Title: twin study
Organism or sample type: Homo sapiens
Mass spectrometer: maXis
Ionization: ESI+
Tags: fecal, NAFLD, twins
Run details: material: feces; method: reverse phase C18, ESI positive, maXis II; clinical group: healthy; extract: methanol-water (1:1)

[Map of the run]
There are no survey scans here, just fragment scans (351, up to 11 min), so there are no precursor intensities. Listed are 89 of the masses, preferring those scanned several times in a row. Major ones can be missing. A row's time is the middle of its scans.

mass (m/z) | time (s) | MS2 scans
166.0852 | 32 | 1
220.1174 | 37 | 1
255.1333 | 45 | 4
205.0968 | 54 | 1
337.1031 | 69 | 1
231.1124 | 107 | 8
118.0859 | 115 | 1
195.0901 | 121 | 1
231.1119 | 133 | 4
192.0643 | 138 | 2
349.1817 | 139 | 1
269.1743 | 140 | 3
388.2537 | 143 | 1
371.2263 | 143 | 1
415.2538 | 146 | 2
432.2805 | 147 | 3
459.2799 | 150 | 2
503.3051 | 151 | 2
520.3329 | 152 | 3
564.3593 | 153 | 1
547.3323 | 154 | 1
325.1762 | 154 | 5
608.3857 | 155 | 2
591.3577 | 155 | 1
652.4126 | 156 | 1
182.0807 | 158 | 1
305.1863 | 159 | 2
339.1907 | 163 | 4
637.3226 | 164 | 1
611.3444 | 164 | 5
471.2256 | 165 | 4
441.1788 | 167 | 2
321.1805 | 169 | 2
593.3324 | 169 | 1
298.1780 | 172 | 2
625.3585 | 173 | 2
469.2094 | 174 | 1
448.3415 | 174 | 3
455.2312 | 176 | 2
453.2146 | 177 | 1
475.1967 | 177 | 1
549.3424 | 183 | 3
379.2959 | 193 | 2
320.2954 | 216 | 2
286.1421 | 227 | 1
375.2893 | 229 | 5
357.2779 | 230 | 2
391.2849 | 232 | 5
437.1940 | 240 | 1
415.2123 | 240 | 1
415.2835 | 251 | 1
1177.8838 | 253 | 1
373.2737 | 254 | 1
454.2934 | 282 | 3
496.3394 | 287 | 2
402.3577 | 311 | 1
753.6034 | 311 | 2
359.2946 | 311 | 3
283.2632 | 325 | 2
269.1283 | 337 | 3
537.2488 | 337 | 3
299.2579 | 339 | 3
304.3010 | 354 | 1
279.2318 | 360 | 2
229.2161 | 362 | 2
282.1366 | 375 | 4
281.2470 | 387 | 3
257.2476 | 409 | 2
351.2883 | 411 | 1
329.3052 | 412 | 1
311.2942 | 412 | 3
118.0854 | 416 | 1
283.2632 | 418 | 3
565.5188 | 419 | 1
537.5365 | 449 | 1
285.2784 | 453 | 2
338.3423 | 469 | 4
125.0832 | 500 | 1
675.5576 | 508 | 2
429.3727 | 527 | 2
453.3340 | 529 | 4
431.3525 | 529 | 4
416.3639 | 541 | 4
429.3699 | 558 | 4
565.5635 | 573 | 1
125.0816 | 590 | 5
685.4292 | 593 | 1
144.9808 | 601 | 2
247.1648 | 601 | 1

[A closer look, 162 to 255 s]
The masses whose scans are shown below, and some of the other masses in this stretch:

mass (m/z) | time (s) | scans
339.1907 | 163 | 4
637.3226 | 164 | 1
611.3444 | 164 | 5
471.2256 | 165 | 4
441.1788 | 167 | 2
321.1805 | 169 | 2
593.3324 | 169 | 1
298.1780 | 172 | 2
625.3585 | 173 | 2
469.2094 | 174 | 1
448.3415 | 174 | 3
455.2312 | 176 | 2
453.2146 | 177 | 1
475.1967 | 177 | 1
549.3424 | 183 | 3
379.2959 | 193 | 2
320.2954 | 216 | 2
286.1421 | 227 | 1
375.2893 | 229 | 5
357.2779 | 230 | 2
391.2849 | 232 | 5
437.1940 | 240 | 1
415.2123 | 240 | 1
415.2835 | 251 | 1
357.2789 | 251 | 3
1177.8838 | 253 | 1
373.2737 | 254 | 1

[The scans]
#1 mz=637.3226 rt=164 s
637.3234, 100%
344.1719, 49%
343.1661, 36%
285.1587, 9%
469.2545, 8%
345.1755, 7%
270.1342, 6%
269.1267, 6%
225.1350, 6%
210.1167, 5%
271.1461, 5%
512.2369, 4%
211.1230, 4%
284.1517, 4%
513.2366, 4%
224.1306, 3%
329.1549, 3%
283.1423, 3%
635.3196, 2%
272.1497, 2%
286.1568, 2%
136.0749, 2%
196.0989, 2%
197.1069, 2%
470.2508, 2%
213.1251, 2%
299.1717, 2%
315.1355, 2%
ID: Best ion formula, uncertain: C34H45N4O8+. Another ion of the same compound would help confirm this. Confidence 0.67.
Peak assignments:
513.2366: C31H33N2O5+
512.2369: C27H34N3O7+
344.1719: C19H24N2O4+•
286.1568: C21H20N+
285.1587: C17H21N2O2+
283.1423: C17H19N2O2+
272.1497: C13H22NO5+
271.1461: C21H19+
270.1342: C13H20NO5+
269.1267: C16H17N2O2+
211.1230: C14H15N2+
136.0749: C8H10NO+

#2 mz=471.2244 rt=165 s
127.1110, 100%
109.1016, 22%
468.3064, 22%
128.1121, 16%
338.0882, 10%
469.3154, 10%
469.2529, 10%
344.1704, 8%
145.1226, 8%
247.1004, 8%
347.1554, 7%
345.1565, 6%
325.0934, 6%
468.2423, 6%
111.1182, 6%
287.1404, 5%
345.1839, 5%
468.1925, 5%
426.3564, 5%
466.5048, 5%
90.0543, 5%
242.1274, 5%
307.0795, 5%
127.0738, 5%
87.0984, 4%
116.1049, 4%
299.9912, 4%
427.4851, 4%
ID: Small ions: 145.1226 C8H17O2+, 109.1016 C8H13+.

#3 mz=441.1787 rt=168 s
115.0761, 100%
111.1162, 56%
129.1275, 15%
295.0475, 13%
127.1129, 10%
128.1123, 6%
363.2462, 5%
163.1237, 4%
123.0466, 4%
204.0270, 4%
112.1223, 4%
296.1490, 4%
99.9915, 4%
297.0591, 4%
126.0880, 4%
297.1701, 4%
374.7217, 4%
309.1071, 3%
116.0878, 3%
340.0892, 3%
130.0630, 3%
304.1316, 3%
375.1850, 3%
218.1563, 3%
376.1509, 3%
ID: Small ions: 129.1275 C8H17O+, 111.1162 C8H15+.

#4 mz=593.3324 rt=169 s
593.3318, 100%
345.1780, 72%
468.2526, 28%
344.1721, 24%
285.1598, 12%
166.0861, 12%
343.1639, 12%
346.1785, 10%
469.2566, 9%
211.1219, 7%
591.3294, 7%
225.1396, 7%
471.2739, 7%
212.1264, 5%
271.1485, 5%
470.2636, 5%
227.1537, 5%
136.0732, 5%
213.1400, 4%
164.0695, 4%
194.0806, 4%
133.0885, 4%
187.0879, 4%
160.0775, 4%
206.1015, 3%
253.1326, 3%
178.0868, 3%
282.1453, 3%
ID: C33H45N4O6+; most likely C33H44N4O6 as [M+H]+. No structure assigned. A better scan would help confirm this. Confidence 0.82.
Chance of each structure:
Urobilinogen, CCC1=C(C)C(Cc2[nH]c(Cc3[nH]c(CC4NC(=O)C(C)=C4CC)c(C)c3CCC(=O)O)c(CCC(=O)O)c2C)NC1=O as [M+H]+, p=0.37
CCC1=C(C)C(Cc2[nH]c(Cc3[nH]c(CC4NC(=O)C(CC)=C4C)c(C)c3CCC(=O)O)c(CCC(=O)O)c2C)NC1=O as [M+H]+, p=0.05
CC(C)CC(NC(=O)OCc1ccccc1)C(=O)NC(Cc1ccccc1)C(=O)NC(CC(C)C)C(=O)c1ccco1 as [M+NH4]+, p=0.04
C=CC1=C(C)C(Cc2[nH]c(Cc3[nH]c(CC4NC(=O)C(C)C4CC)c(C)c3CCC(=O)O)c(CCC(=O)O)c2C)NC1=O as [M+H]+, p=0.03
none of these, p=0.51
Peak assignments:
470.2636: C26H36N3O5+
468.2526: C31H34NO3+
345.1780: C19H25N2O4+
344.1721: C19H24N2O4+•
343.1639: C19H23N2O4+
285.1598: C17H21N2O2+
271.1485: C21H19+
253.1326: C16H17N2O+
227.1537: C15H19N2+
212.1264: C11H18NO3+
211.1219: C14H15N2+
206.1015: C8H16NO5+
194.0806: C10H12NO3+
178.0868: C10H12NO2+
166.0861: C9H12NO2+
164.0695: C9H10NO2+

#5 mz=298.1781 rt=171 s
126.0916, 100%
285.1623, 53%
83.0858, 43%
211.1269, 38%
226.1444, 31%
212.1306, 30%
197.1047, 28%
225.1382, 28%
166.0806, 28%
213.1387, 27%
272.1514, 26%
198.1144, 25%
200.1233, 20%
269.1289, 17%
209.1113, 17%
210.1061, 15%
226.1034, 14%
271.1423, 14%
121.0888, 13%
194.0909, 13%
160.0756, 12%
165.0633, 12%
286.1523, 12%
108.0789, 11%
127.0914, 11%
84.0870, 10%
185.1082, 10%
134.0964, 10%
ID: Best ion formula, uncertain: C19H24NO2+. A better scan would help confirm this. Much of the strong signal is not assigned to this ion.

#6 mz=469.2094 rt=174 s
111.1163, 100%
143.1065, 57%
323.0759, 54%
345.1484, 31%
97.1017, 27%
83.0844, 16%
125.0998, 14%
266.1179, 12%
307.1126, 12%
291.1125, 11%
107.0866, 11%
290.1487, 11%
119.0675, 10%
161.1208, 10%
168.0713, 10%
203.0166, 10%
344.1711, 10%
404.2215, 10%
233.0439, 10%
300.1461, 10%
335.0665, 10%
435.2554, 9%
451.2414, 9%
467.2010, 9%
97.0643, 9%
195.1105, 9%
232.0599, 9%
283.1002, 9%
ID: Small ions: 143.1065 C8H15O2+, 111.1163 C8H15+, 97.1017 C7H13+, 83.0844 C6H11+.

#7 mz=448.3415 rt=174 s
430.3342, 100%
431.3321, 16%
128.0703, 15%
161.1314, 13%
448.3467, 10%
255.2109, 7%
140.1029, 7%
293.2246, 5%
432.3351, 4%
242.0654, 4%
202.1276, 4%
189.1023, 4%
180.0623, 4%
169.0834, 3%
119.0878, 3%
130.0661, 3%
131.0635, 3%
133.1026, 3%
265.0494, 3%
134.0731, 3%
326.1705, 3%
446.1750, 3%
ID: The ion is C27H46NO4+. A better scan would help confirm this.

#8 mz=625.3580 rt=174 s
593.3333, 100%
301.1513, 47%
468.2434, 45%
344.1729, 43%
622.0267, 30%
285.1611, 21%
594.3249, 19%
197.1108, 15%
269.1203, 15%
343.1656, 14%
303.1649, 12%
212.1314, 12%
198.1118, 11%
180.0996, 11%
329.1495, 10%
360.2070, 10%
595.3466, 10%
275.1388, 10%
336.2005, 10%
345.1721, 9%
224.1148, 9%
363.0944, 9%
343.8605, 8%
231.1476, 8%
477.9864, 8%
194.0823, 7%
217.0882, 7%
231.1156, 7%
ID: C34H49N4O7+; most likely C34H48N4O7 as [M+H]+. No structure assigned. A better scan would help confirm this. Confidence 0.86.
Peak assignments:
595.3466: C33H47N4O6+
593.3333: C33H45N4O6+
363.0944: C15H15N4O7+
344.1729: C22H22N3O+
343.1656: C19H23N2O4+
336.2005: C15H30NO7+
329.1495: C18H21N2O4+
303.1649: C12H23N4O5+
285.1611: C22H21+
275.1388: C15H19N2O3+
231.1476: C14H19N2O+
231.1156: C18H15+
212.1314: C14H16N2+•
198.1118: C10H16NO3+

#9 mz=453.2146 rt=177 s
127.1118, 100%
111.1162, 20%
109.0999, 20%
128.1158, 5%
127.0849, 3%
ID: Small ions: 127.1118 C8H15O+, 111.1162 C8H15+.

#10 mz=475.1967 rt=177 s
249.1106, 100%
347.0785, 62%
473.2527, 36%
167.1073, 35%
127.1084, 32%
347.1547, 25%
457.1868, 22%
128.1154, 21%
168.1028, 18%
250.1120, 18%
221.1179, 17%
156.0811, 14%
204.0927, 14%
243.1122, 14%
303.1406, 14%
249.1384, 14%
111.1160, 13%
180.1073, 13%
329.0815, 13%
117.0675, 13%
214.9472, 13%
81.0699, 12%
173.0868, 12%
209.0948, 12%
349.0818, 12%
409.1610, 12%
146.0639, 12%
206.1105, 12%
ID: Precursor loses H2O to 457.1868. Small ions: 156.0811 C11H10N+, 111.1160 C8H15+, 81.0699 C6H9+.

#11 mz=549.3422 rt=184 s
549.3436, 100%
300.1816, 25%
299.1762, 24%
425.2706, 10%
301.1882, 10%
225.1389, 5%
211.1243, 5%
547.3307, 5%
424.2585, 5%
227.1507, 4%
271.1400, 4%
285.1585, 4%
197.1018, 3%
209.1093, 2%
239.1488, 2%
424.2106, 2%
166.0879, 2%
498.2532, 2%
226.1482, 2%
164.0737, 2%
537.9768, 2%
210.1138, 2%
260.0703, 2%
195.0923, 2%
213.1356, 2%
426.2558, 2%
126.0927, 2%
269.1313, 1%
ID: C32H45N4O4+; most likely C32H44N4O4 as [M+H]+. No structure assigned. A better scan would help confirm this. Confidence 0.87.
Peak assignments:
549.3436: C32H45N4O4+ precursor
425.2706: C30H35NO+•
424.2585: C25H34N3O3+
301.1882: C18H25N2O2+
300.1816: C18H24N2O2+•
299.1762: C18H23N2O2+
285.1585: C17H21N2O2+
271.1400: C11H19N4O4+
269.1313: C21H17+
260.0703: C17H10NO2+
239.1488: C11H19N4O2+
225.1389: C15H17N2+
197.1018: C8H13N4O2+

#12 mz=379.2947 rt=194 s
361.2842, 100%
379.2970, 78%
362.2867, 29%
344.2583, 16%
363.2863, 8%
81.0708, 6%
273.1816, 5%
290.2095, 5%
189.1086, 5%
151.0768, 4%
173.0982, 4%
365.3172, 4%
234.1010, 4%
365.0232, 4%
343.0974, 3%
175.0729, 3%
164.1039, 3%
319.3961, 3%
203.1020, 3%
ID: Best ion formula, uncertain: C22H39N2O3+. Confidence 0.52.
Peak assignments:
379.2970: C22H39N2O3+ precursor
361.2842: C22H37N2O2+
344.2583: C22H34NO2+
290.2095: C18H28NO2+

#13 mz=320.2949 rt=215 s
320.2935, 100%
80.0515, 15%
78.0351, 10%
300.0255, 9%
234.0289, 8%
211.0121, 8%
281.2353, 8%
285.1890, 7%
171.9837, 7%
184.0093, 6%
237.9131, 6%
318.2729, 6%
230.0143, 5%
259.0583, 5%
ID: Best ion formula, uncertain: C21H38NO+. A better scan would help confirm this.

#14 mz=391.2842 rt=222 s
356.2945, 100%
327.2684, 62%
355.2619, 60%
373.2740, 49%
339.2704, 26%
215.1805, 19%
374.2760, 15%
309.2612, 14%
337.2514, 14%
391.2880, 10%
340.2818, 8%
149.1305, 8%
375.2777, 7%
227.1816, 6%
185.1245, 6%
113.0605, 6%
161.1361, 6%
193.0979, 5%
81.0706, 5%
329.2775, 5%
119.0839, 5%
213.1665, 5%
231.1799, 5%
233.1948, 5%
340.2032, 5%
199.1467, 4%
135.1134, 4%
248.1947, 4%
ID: The ion is C24H39O4+. A better scan would help confirm this. Confidence 0.98.
Peak assignments:
373.2740: C24H37O3+
355.2619: C24H35O2+
337.2514: C24H33O+
327.2684: C23H35O+
199.1467: C15H19+
81.0706: C6H9+

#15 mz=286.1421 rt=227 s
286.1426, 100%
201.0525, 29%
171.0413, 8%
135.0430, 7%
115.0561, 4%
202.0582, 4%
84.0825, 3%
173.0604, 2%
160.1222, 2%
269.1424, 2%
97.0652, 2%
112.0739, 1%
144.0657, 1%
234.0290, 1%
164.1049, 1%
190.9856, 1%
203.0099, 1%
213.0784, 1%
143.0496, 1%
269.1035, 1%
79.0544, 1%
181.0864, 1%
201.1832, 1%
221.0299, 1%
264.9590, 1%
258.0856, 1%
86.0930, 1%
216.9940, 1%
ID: The ion is C17H20NO3+. A better scan would help confirm this.

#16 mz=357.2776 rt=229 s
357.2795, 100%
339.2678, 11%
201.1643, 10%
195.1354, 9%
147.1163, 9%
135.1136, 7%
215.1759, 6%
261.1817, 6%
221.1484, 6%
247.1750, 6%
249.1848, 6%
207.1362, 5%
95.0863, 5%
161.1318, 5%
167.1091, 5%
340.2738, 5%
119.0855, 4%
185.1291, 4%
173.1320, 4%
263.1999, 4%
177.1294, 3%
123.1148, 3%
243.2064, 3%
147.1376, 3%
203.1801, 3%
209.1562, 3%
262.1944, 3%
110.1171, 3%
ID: The ion is C24H37O2+.

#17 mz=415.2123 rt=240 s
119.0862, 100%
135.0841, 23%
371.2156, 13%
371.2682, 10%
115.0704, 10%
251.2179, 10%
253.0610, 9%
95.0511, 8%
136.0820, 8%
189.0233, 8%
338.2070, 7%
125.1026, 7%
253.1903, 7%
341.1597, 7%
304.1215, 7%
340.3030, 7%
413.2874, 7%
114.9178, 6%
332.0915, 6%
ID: The ion is C24H31O6+. A better scan would help confirm this.

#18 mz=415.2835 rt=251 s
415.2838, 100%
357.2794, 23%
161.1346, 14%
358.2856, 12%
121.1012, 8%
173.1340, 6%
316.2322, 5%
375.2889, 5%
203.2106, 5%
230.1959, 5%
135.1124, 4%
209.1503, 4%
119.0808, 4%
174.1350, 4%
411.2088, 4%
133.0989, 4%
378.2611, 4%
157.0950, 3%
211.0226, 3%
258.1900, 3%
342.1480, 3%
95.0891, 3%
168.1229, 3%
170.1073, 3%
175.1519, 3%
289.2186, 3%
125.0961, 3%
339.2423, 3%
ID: Small ions: 125.0961 C8H13O+, 121.1012 C9H13+, 119.0808 C4H11N2O2+.

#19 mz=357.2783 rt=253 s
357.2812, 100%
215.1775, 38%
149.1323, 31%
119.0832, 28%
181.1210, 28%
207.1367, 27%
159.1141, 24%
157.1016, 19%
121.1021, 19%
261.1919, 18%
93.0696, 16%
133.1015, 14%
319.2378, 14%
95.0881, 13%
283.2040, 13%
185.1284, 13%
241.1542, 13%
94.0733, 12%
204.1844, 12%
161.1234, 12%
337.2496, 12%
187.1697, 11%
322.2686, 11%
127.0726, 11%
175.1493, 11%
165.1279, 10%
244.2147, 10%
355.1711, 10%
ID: Small ions: 157.1016 C12H13+, 149.1323 C11H17+, 133.1015 C10H13+, 93.0696 C7H9+.

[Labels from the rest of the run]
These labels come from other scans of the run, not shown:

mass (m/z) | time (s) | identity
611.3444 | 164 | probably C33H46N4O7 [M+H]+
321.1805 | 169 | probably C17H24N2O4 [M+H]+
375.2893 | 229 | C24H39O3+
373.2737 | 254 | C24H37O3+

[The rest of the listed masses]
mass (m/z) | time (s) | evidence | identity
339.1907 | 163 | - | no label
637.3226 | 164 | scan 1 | tentatively C34H45N4O8+
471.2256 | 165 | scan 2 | no label
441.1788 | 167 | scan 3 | no label
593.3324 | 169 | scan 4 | probably C33H44N4O6 [M+H]+
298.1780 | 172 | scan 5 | tentatively C19H24NO2+ (the spectrum may be mixed)
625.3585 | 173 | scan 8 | probably C34H48N4O7 [M+H]+
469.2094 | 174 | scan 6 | no label
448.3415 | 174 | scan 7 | probably C27H46NO4+
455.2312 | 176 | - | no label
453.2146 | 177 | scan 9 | no label
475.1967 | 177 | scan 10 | no label
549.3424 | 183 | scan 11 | probably C32H44N4O4 [M+H]+
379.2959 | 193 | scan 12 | tentatively C22H39N2O3+
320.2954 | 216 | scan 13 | tentatively C21H38NO+
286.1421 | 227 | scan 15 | probably C17H20NO3+
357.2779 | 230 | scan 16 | probably C24H37O2+
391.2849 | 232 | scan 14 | probably C24H39O4+
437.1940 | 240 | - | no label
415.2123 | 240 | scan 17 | probably C24H31O6+
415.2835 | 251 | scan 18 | no label
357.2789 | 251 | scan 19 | no label
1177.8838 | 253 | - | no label